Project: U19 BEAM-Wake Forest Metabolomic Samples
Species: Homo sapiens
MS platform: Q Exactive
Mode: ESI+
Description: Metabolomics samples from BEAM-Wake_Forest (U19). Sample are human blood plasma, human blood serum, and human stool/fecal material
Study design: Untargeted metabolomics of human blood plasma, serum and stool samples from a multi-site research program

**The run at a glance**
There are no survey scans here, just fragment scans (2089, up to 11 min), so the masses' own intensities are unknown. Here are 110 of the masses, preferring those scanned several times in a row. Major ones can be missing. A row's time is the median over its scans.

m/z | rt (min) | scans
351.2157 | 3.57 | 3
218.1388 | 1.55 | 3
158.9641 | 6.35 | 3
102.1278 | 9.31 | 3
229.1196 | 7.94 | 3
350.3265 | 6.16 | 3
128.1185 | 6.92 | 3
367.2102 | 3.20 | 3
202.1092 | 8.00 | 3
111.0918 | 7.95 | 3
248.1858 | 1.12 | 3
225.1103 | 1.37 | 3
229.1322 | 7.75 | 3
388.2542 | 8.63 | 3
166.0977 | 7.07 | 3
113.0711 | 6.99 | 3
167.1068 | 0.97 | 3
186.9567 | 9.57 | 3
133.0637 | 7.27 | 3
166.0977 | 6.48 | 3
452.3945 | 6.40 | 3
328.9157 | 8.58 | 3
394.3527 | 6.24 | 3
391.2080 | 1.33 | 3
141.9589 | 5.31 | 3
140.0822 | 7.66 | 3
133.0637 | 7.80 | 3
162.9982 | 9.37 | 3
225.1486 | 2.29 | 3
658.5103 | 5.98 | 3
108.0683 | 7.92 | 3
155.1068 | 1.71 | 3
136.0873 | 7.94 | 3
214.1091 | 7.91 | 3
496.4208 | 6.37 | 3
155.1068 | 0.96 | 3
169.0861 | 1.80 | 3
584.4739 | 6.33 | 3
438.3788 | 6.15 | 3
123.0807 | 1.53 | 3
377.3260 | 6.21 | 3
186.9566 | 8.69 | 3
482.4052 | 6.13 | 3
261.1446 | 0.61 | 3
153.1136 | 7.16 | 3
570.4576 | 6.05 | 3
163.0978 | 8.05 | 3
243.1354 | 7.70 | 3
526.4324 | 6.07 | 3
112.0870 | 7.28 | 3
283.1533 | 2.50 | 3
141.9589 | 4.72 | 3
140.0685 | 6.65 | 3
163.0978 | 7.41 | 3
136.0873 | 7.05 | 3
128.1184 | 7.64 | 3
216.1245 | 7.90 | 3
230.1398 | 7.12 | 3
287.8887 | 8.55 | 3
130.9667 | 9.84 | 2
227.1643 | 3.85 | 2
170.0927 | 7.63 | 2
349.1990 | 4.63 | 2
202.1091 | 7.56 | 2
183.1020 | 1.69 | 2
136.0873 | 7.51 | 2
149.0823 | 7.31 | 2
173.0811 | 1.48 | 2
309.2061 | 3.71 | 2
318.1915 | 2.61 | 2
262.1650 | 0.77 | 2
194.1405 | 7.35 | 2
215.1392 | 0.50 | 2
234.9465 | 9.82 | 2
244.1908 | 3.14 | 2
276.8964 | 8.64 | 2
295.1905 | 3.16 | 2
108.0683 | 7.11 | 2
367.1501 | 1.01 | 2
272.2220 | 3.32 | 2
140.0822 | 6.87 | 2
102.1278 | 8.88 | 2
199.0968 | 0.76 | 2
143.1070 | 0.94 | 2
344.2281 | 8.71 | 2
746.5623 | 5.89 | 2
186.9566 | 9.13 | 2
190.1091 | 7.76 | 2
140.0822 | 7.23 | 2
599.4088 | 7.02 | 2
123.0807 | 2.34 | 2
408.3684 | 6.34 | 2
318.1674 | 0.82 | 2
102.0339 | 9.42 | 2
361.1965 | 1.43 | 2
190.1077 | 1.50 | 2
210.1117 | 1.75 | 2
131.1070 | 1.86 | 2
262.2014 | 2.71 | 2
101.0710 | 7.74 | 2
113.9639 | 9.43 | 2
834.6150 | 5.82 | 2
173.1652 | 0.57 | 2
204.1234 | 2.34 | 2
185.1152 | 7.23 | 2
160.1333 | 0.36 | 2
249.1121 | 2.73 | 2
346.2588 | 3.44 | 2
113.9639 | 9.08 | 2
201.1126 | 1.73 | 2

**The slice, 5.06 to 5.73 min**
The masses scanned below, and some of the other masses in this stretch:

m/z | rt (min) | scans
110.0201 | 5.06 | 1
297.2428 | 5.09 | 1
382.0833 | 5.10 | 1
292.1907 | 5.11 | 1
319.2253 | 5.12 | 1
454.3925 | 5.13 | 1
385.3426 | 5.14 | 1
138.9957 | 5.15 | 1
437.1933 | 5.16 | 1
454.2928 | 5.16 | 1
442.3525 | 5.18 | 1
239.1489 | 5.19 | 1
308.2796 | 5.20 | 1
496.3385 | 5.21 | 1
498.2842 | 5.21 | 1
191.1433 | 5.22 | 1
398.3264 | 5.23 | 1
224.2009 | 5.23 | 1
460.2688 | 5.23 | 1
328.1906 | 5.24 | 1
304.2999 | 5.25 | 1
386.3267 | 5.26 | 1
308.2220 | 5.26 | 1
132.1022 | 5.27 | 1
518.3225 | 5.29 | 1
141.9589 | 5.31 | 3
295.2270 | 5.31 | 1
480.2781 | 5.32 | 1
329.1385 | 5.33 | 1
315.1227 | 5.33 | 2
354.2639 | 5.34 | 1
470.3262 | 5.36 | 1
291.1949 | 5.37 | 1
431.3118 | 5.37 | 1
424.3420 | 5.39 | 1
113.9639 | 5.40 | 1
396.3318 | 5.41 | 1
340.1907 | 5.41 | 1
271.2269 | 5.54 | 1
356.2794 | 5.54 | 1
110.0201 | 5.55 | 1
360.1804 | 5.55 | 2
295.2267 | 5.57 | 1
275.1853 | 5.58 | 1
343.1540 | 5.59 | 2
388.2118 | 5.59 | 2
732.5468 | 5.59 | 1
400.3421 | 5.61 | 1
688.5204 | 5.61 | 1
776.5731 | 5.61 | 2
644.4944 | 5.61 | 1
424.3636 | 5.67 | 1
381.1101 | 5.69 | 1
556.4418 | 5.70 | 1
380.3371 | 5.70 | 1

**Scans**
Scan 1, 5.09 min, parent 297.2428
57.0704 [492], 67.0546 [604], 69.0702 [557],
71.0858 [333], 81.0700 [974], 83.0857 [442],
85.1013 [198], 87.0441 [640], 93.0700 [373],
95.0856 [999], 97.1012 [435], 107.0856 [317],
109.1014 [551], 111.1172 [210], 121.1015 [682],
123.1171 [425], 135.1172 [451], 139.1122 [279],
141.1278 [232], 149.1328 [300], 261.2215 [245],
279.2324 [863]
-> Composition C18H33O3+; not identified further.
Peak formulas, by exact mass:
  m/z 279.2324 C18H31O2+ (loss of H2O)
  m/z 261.2215 C18H29O+ (loss of 2 H2O)
  m/z 149.1328 C11H17+
  m/z 141.1278 C9H17O+
  m/z 139.1122 C9H15O+
  m/z 135.1172 C10H15+
  m/z 123.1171 C9H15+
  m/z 121.1015 C9H13+
  m/z 111.1172 C8H15+
  m/z 109.1014 C8H13+
  m/z 107.0856 C8H11+
  m/z 97.1012 C7H13+
  m/z 95.0856 C7H11+
  m/z 93.0700 C7H9+
  m/z 87.0441 C4H7O2+
  m/z 85.1013 C6H13+
  m/z 83.0857 C6H11+
  m/z 81.0700 C6H9+
  m/z 71.0858 C5H11+
  m/z 69.0702 C5H9+
  m/z 67.0546 C5H7+
  m/z 57.0704 C4H9+

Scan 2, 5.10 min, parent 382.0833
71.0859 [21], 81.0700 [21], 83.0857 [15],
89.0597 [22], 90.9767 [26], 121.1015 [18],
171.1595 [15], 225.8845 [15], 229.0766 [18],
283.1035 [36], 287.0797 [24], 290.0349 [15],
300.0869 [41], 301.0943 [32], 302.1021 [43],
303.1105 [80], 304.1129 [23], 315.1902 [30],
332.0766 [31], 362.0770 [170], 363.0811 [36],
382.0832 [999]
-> Likely celecoxib, Cc1ccc(-c2cc(C(F)(F)F)nn2-c2ccc(S(N)(=O)=O)cc2)cc1 (C17H14F3N3O2S, [M+H]+). Class: Azoles.
Peak formulas, by exact mass:
  m/z 382.0832 C17H15F3N3O2S+ (precursor)
  m/z 362.0770 C17H14F2N3O2S+ (loss of HF)
  m/z 332.0766 C17H11F3N2O2+•
  m/z 303.1105 C17H14F3N2+ (*c1ccc(-n2nc(C(F)(F)F)cc2-c2ccc(C)cc2)cc1)
  m/z 302.1021 C17H13F3N2+•
  m/z 301.0943 C17H12F3N2+ (*c1ccc(-n2nc(C(F)(F)F)cc2-c2ccc(C)cc2)cc1)
  m/z 300.0869 C17H11F3N2+•
  m/z 287.0797 C16H10F3N2+ (loss of CH5NO2S)
  m/z 283.1035 C17H13F2N2+ (loss of H2FNO2S)
  m/z 121.1015 C9H13+
  m/z 83.0857 C6H11+
  m/z 81.0700 C6H9+
  m/z 71.0859 C5H11+
Chance of each structure for C17H14F3N3O2S [M+H]+:
  celecoxib, Cc1ccc(-c2cc(C(F)(F)F)nn2-c2ccc(S(N)(=O)=O)cc2)cc1, p=78%
  Cc1cccc(-c2cc(C(F)(F)F)nn2-c2ccc(S(N)(=O)=O)cc2)c1, p=12%
  not listed, p=10%

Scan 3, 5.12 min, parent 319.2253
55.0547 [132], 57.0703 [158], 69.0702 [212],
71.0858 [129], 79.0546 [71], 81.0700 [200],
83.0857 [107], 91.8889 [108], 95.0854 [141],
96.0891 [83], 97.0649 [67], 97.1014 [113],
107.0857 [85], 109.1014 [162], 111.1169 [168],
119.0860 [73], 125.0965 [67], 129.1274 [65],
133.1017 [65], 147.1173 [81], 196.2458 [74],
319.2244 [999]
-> Tentative composition C18H32NaO3+. This ion alone may not settle the call.
Peak formulas, by exact mass:
  m/z 319.2244 C18H32NaO3+ (precursor)
  m/z 147.1173 C11H15+
  m/z 133.1017 C10H13+
  m/z 129.1274 C8H17O+
  m/z 125.0965 C8H13O+
  m/z 119.0860 C9H11+
  m/z 111.1169 C8H15+
  m/z 109.1014 C8H13+
  m/z 107.0857 C8H11+
  m/z 97.1014 C7H13+
  m/z 97.0649 C6H9O+
  m/z 95.0854 C7H11+
  m/z 83.0857 C6H11+
  m/z 81.0700 C6H9+
  m/z 79.0546 C6H7+
  m/z 71.0858 C5H11+
  m/z 69.0702 C5H9+
  m/z 57.0703 C4H9+
  m/z 55.0547 C4H7+

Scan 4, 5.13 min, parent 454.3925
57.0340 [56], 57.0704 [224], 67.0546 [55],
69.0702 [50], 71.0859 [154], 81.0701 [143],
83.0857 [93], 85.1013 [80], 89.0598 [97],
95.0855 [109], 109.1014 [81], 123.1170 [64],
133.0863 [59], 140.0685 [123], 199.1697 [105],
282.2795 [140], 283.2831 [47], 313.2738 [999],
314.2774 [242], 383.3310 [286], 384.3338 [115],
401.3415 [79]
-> Small ions: 133.0863 C6H13O3+, 123.1170 C9H15+, 109.1014 C8H13+, 95.0855 C7H11+, 89.0598 C4H9O2+, 85.1013 C6H13+, 83.0857 C6H11+, 81.0701 C6H9+, 71.0859 C5H11+, 67.0546 C5H7+, 57.0704 C4H9+, 57.0340 C3H5O+.

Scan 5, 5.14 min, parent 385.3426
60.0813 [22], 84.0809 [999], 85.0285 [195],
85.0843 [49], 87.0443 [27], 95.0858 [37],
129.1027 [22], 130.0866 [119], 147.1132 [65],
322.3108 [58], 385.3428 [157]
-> C22H45N2O3+; most likely C22H44N2O3 as [M+H]+. No structure assigned. Class: Carboxylic acids and derivatives.
Peak formulas, by exact mass:
  m/z 385.3428 C22H45N2O3+ (precursor)
  m/z 322.3108 C21H40NO+ (loss of CH5NO2)
  m/z 147.1132 C6H15N2O2+
  m/z 130.0866 C6H12NO2+
  m/z 85.0285 C4H5O2+
  m/z 84.0809 C5H10N+
Chance of each structure for C22H44N2O3 [M+H]+:
  2-amino-6-(hexadecanoylamino)hexanoic acid, CCCCCCCCCCCCCCCC(=O)NCCCCC(N)C(=O)O, p=18%
  Lys-C16:0, CCCCCCCCCCCCCCCC(=O)NC(CCCCN)C(=O)O, p=12%
  not listed, p=70%

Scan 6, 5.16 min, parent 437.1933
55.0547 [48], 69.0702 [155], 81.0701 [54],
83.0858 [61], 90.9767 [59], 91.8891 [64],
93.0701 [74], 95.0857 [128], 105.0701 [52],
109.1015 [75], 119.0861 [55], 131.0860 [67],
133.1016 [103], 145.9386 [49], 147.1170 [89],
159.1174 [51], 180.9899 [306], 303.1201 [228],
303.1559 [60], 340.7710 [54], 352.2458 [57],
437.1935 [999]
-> Tentative composition C24H30NaO6+.
Peak formulas, by exact mass:
  m/z 437.1935 C24H30NaO6+ (precursor)
  m/z 303.1201 C15H20NaO5+
  m/z 159.1174 C12H15+
  m/z 147.1170 C11H15+
  m/z 133.1016 C10H13+
  m/z 131.0860 C10H11+
  m/z 119.0861 C9H11+
  m/z 109.1015 C8H13+
  m/z 105.0701 C8H9+
  m/z 95.0857 C7H11+
  m/z 93.0701 C7H9+
  m/z 83.0858 C6H11+
  m/z 81.0701 C6H9+
  m/z 69.0702 C5H9+
  m/z 55.0547 C4H7+

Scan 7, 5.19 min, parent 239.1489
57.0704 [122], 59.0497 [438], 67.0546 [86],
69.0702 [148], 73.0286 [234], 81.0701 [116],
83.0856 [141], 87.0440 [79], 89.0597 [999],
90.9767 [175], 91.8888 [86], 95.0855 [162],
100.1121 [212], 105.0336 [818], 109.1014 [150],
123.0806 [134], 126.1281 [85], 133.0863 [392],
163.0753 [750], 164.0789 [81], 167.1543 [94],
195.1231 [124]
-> Tentatively pentaethylene glycol, OCCOCCOCCOCCOCCO (C10H22O6, [M+H]+). Class: Organooxygen compounds.
Peak formulas, by exact mass:
  m/z 195.1231 C8H19O5+ (loss of C2H4O)
  m/z 133.0863 C6H13O3+
  m/z 123.0806 C8H11O+
  m/z 109.1014 C8H13+
  m/z 105.0336 C7H5O+
  m/z 95.0855 C7H11+
  m/z 89.0597 C4H9O2+
  m/z 87.0440 C4H7O2+
  m/z 83.0856 C6H11+
  m/z 81.0701 C6H9+
  m/z 73.0286 C3H5O2+
  m/z 69.0702 C5H9+
  m/z 67.0546 C5H7+
  m/z 59.0497 C3H7O+
  m/z 57.0704 C4H9+
Chance of each structure for C10H22O6 [M+H]+:
  pentaethylene glycol, OCCOCCOCCOCCOCCO, p=52%
  not listed, p=48%

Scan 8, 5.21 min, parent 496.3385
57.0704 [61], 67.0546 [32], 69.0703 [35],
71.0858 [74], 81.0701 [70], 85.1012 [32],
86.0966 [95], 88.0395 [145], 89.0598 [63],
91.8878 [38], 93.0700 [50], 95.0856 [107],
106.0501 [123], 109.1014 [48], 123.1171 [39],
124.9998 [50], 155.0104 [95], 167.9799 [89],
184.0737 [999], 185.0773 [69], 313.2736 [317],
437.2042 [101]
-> Tentative composition C24H51NO7P+.
Peak formulas, by exact mass:
  m/z 313.2736 C19H37O3+
  m/z 184.0737 C5H15NO4P+
  m/z 155.0104 C3H8O5P+
  m/z 124.9998 C2H6O4P+
  m/z 109.1014 C8H13+
  m/z 106.0501 C3H8NO3+
  m/z 95.0856 C7H11+
  m/z 93.0700 C7H9+
  m/z 88.0395 C3H6NO2+
  m/z 86.0966 C5H12N+
  m/z 81.0701 C6H9+
  m/z 71.0858 C5H11+
  m/z 57.0704 C4H9+

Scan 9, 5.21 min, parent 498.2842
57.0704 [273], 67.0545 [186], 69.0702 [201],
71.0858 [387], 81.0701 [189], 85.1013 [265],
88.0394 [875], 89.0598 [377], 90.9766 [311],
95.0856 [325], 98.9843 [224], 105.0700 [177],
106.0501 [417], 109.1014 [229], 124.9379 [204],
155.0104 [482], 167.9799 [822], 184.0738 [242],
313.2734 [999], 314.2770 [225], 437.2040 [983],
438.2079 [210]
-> Likely the lipid LPS 16:0 (C22H44NO9P, [M+H]+).
Peak formulas, by exact mass:
  m/z 313.2734 C19H37O3+
  m/z 184.0738 C5H15NO4P+
  m/z 155.0104 C3H8O5P+
  m/z 109.1014 C8H13+
  m/z 106.0501 C3H8NO3+
  m/z 105.0700 C8H9+
  m/z 98.9843 H4O4P+
  m/z 95.0856 C7H11+
  m/z 89.0598 C4H9O2+
  m/z 88.0394 C3H6NO2+
  m/z 85.1013 C6H13+
  m/z 81.0701 C6H9+
  m/z 71.0858 C5H11+
  m/z 69.0702 C5H9+
  m/z 67.0545 C5H7+
  m/z 57.0704 C4H9+

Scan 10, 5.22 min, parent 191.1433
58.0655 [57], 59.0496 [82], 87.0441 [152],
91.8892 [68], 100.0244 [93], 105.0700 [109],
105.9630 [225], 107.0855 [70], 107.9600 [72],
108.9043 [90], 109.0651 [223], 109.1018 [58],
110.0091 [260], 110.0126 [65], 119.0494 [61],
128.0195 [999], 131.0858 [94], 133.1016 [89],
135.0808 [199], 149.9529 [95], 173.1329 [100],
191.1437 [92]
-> Tentative composition C13H19O+. Some main peaks are unassigned, so the spectrum may be mixed.

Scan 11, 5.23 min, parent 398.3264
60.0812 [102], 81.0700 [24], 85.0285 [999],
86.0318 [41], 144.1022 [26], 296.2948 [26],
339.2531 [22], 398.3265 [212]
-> [M+H]+ of CAR 16:1, C23H43NO4 (rule-based lipid annotation).
Peak formulas, by exact mass:
  m/z 398.3265 C23H44NO4+ (precursor)
  m/z 85.0285 C4H5O2+
  m/z 60.0812 C3H10N+

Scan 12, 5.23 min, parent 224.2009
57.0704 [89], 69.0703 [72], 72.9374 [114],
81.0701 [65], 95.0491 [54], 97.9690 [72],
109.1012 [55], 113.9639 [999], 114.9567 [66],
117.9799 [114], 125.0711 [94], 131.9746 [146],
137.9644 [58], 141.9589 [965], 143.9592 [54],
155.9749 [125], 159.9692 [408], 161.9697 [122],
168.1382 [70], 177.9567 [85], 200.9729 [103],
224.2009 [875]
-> Composition C14H26NO+; not identified further. Some main peaks are unassigned, so the spectrum may be mixed.

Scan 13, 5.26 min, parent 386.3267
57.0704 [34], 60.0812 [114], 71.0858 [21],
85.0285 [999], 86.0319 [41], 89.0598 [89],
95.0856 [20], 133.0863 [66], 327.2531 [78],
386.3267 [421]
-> Lipid: CAR 15:0 (C22H43NO4, [M+H]+).
Peak formulas, by exact mass:
  m/z 386.3267 C22H44NO4+ (precursor)
  m/z 327.2531 C19H35O4+ (loss of C3H9N)
  m/z 85.0285 C4H5O2+
  m/z 60.0812 C3H10N+

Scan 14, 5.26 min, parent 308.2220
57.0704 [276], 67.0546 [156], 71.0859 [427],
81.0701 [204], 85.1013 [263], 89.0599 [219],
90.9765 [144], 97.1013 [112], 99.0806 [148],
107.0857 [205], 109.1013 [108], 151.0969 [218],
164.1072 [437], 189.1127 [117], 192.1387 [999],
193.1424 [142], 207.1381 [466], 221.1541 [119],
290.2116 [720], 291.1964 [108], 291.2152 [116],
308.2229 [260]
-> Composition C18H30NO3+; not identified further.
Peak formulas, by exact mass:
  m/z 308.2229 C18H30NO3+ (precursor)
  m/z 291.1964 C18H27O3+ (loss of NH3)
  m/z 290.2116 C18H28NO2+ (loss of H2O)
  m/z 221.1541 C14H21O2+ (loss of C4H9NO)
  m/z 207.1381 C13H19O2+
  m/z 192.1387 C12H18NO+
  m/z 164.1072 C10H14NO+
  m/z 109.1013 C8H13+
  m/z 107.0857 C8H11+
  m/z 99.0806 C6H11O+
  m/z 97.1013 C7H13+
  m/z 85.1013 C6H13+
  m/z 81.0701 C6H9+
  m/z 71.0859 C5H11+
  m/z 67.0546 C5H7+
  m/z 57.0704 C4H9+

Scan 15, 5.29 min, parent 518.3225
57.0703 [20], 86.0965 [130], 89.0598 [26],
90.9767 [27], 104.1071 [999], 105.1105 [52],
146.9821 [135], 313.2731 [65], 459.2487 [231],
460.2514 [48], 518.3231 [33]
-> LPC 16:0, C24H50NO7P, [M+Na]+ (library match). Belongs to lysophosphatidylcholine.
Peak formulas, by exact mass:
  m/z 518.3231 C24H50NNaO7P+ (precursor)
  m/z 459.2487 C21H41NaO7P+ (loss of C3H9N)
  m/z 313.2731 C19H37O3+
  m/z 146.9821 C2H5NaO4P+
  m/z 104.1071 C5H14NO+
  m/z 86.0965 C5H12N+
  m/z 57.0703 C4H9+

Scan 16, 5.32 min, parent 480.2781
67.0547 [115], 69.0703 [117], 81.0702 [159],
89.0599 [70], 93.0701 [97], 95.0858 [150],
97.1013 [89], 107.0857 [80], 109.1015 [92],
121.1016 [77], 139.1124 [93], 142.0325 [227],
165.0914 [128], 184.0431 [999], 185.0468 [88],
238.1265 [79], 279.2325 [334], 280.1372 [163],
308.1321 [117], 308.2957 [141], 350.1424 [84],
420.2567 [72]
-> Composition C26H42NO5S+; not identified further.
Peak formulas, by exact mass:
  m/z 420.2567 C24H38NO3S+ (loss of C2H4O2)
  m/z 350.1424 C18H24NO4S+
  m/z 308.2957 C20H38NO+
  m/z 308.1321 C16H22NO3S+
  m/z 280.1372 C15H22NO2S+
  m/z 279.2325 C18H31O2+
  m/z 238.1265 C13H20NOS+
  m/z 184.0431 C8H10NO2S+
  m/z 165.0914 C10H13O2+
  m/z 142.0325 C6H8NOS+
  m/z 139.1124 C9H15O+
  m/z 121.1016 C9H13+
  m/z 109.1015 C8H13+
  m/z 107.0857 C8H11+
  m/z 97.1013 C7H13+
  m/z 95.0858 C7H11+
  m/z 93.0701 C7H9+
  m/z 81.0702 C6H9+
  m/z 69.0703 C5H9+
  m/z 67.0547 C5H7+

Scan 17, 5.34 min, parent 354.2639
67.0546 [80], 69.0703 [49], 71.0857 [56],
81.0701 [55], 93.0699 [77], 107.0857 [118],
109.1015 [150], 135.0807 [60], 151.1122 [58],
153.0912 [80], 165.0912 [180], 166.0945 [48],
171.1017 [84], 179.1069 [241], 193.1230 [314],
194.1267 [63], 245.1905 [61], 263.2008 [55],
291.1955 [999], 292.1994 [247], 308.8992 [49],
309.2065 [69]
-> C20H36NO4+; most likely C20H32O4 as [M+NH4]+. No structure assigned. Class: Fatty Acyls.
Peak formulas, by exact mass:
  m/z 309.2065 C18H29O4+ (loss of C2H7N)
  m/z 291.1955 C18H27O3+
  m/z 263.2008 C17H27O2+ (loss of C3H9NO2)
  m/z 245.1905 C17H25O+
  m/z 193.1230 C12H17O2+
  m/z 179.1069 C11H15O2+
  m/z 171.1017 C9H15O3+
  m/z 165.0912 C10H13O2+
  m/z 153.0912 C9H13O2+
  m/z 151.1122 C10H15O+
  m/z 135.0807 C9H11O+
  m/z 109.1015 C8H13+
  m/z 107.0857 C8H11+
  m/z 93.0699 C7H9+
  m/z 81.0701 C6H9+
  m/z 71.0857 C5H11+
  m/z 69.0703 C5H9+
  m/z 67.0546 C5H7+
Chance of each structure for C20H32O4 [M+NH4]+:
  CCCCCc1ccc(C(=O)CCCCCCCC(=O)OCC)o1 (in silico), p=11%
  not listed, p=89%

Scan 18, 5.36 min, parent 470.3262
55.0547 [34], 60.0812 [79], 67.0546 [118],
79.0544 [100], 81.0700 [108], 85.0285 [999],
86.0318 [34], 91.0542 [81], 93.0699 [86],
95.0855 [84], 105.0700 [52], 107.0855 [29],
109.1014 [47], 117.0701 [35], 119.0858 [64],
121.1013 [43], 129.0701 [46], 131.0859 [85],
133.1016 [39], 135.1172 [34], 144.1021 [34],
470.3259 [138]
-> Composition C29H44NO4+; not identified further. Class: Fatty Acyls.
Peak formulas, by exact mass:
  m/z 470.3259 C29H44NO4+ (precursor)
  m/z 131.0859 C10H11+
  m/z 129.0701 C10H9+
  m/z 121.1013 C9H13+
  m/z 119.0858 C9H11+
  m/z 109.1014 C8H13+
  m/z 105.0700 C8H9+
  m/z 95.0855 C7H11+
  m/z 93.0699 C7H9+
  m/z 91.0542 C7H7+
  m/z 85.0285 C4H5O2+
  m/z 81.0700 C6H9+
  m/z 79.0544 C6H7+
  m/z 67.0546 C5H7+
  m/z 60.0812 C3H10N+

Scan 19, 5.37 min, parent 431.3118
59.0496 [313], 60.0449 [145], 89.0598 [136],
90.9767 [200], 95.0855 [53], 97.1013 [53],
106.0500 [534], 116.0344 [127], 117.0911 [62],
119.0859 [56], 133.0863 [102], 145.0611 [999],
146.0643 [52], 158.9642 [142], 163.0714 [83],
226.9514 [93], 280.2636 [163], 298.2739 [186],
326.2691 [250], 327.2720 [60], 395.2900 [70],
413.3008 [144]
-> C22H43N2O6+; most likely C22H42N2O6 as [M+H]+. No structure assigned. Class: Carboxylic acids and derivatives.
Peak formulas, by exact mass:
  m/z 413.3008 C22H41N2O5+ (loss of H2O)
  m/z 395.2900 C22H39N2O4+ (loss of 2 H2O)
  m/z 326.2691 C19H36NO3+
  m/z 298.2739 C18H36NO2+
  m/z 280.2636 C18H34NO+
  m/z 163.0714 C5H11N2O4+
  m/z 145.0611 C5H9N2O3+
  m/z 119.0859 C9H11+
  m/z 117.0911 C6H13O2+
  m/z 116.0344 C4H6NO3+
  m/z 106.0500 C3H8NO3+
  m/z 97.1013 C7H13+
  m/z 95.0855 C7H11+
  m/z 60.0449 C2H6NO+
  m/z 59.0496 C3H7O+

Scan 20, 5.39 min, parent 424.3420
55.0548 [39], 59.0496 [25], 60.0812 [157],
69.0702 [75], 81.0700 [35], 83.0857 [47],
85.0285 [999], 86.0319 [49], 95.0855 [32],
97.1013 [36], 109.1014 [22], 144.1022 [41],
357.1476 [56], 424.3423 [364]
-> Composition C25H46NO4+; not identified further. Class: Fatty Acyls.
Peak formulas, by exact mass:
  m/z 424.3423 C25H46NO4+ (precursor)
  m/z 144.1022 C7H14NO2+
  m/z 85.0285 C4H5O2+
  m/z 83.0857 C6H11+
  m/z 69.0702 C5H9+
  m/z 60.0812 C3H10N+

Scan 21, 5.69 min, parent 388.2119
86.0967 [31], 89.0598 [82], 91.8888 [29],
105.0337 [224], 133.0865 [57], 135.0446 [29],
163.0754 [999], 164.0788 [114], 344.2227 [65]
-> C22H30NO5+; most likely C22H26O5 as [M+NH4]+. No structure assigned.
Peak formulas, by exact mass:
  m/z 344.2227 C21H30NO3+ (loss of CO2)
  m/z 163.0754 C10H11O2+
  m/z 105.0337 C7H5O+

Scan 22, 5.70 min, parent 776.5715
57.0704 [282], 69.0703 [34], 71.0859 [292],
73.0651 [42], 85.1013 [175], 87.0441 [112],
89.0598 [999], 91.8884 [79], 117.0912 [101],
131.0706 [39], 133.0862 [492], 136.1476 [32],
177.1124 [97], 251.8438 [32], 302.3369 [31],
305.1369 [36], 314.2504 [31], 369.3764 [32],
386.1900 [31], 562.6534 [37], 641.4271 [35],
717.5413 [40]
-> C38H82NO14+; most likely C38H78O14 as [M+NH4]+. No structure assigned. Class: Organooxygen compounds.
Peak formulas, by exact mass:
  m/z 177.1124 C8H17O4+
  m/z 133.0862 C6H13O3+
  m/z 117.0912 C6H13O2+
  m/z 89.0598 C4H9O2+
  m/z 87.0441 C4H7O2+
  m/z 85.1013 C6H13+
  m/z 73.0651 C4H9O+
  m/z 71.0859 C5H11+
  m/z 57.0704 C4H9+
Chance of each structure for C38H78O14 [M+NH4]+:
  CCCCCCCCCCCCOCCOCCOCCOCCOCCOCCOCCOCCOCCOCCOCCOCCOCCO, p=47%
  not listed, p=53%

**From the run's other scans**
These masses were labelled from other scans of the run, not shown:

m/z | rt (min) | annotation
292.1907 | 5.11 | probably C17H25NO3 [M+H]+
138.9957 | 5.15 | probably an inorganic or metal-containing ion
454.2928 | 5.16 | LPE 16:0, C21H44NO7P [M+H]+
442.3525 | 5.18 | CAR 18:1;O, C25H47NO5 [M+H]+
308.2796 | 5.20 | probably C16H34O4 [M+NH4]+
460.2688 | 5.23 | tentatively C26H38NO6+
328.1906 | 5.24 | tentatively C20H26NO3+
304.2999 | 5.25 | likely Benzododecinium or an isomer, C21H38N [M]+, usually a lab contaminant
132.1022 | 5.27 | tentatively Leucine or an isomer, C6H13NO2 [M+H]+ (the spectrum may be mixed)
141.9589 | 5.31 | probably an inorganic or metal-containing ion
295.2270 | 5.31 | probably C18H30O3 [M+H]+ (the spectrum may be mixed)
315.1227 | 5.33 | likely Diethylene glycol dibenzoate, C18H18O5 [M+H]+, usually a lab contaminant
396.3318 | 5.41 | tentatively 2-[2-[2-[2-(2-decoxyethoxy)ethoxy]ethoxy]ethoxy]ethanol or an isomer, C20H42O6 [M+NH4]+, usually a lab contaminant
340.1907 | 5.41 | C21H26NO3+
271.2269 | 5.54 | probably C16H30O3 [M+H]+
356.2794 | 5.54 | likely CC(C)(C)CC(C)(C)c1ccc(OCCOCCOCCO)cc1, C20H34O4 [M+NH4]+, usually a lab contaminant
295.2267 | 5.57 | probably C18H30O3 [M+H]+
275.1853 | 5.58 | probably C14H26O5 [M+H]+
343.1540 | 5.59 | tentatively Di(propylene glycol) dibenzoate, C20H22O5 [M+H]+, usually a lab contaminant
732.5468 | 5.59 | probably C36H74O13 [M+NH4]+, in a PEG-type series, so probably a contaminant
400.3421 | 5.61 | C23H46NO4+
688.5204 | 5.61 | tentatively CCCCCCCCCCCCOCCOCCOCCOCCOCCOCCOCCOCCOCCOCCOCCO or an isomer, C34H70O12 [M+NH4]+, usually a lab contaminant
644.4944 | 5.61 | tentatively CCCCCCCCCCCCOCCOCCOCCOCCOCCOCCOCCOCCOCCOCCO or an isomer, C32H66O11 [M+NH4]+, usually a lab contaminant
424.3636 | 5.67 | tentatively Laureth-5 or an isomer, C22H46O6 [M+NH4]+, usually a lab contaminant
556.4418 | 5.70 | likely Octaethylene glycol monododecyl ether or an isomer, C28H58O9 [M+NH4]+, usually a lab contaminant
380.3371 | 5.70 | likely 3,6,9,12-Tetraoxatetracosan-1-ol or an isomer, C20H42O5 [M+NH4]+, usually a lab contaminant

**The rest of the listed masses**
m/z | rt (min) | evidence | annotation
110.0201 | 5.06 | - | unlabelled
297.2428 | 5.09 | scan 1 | C18H33O3+
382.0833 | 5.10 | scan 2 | likely celecoxib, C17H14F3N3O2S [M+H]+
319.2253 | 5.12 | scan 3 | tentatively C18H32NaO3+
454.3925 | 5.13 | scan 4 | unlabelled
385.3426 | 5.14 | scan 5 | probably C22H44N2O3 [M+H]+
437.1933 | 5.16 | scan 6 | tentatively C24H30NaO6+
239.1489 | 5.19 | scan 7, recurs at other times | tentatively pentaethylene glycol, C10H22O6 [M+H]+, usually a lab contaminant (perhaps background, or a peak's tail)
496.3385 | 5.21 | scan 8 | tentatively C24H51NO7P+
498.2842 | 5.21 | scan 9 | likely LPS 16:0, C22H44NO9P [M+H]+
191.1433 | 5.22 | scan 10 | tentatively C13H19O+ (the spectrum may be mixed)
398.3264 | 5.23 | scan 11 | CAR 16:1, C23H43NO4 [M+H]+
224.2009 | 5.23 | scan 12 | probably C14H26NO+ (the spectrum may be mixed)
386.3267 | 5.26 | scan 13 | CAR 15:0, C22H43NO4 [M+H]+
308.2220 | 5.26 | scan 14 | C18H30NO3+
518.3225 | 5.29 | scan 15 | putatively LPC 16:0, C24H50NO7P [M+Na]+
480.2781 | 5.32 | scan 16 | C26H42NO5S+
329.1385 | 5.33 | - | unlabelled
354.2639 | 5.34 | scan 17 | probably C20H32O4 [M+NH4]+
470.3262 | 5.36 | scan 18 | C29H44NO4+
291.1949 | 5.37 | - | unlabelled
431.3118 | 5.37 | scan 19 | probably C22H42N2O6 [M+H]+
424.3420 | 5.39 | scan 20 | C25H46NO4+
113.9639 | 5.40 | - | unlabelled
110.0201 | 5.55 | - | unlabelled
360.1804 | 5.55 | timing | probably [M+NH4]+ of the molecule that gives 343.1540 (tentatively Di(propylene glycol) dibenzoate), usually a lab contaminant
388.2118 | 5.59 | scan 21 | probably C22H26O5 [M+NH4]+
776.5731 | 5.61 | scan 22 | probably C38H78O14 [M+NH4]+, in a PEG-type series, so probably a contaminant
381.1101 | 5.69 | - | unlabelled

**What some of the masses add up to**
- At 5.59 min, 2 masses probably come from one molecule, tentatively Di(propylene glycol) dibenzoate (C20H22O5), usually a lab contaminant: 343.1540 [M+H]+ and 360.1804 [M+NH4]+.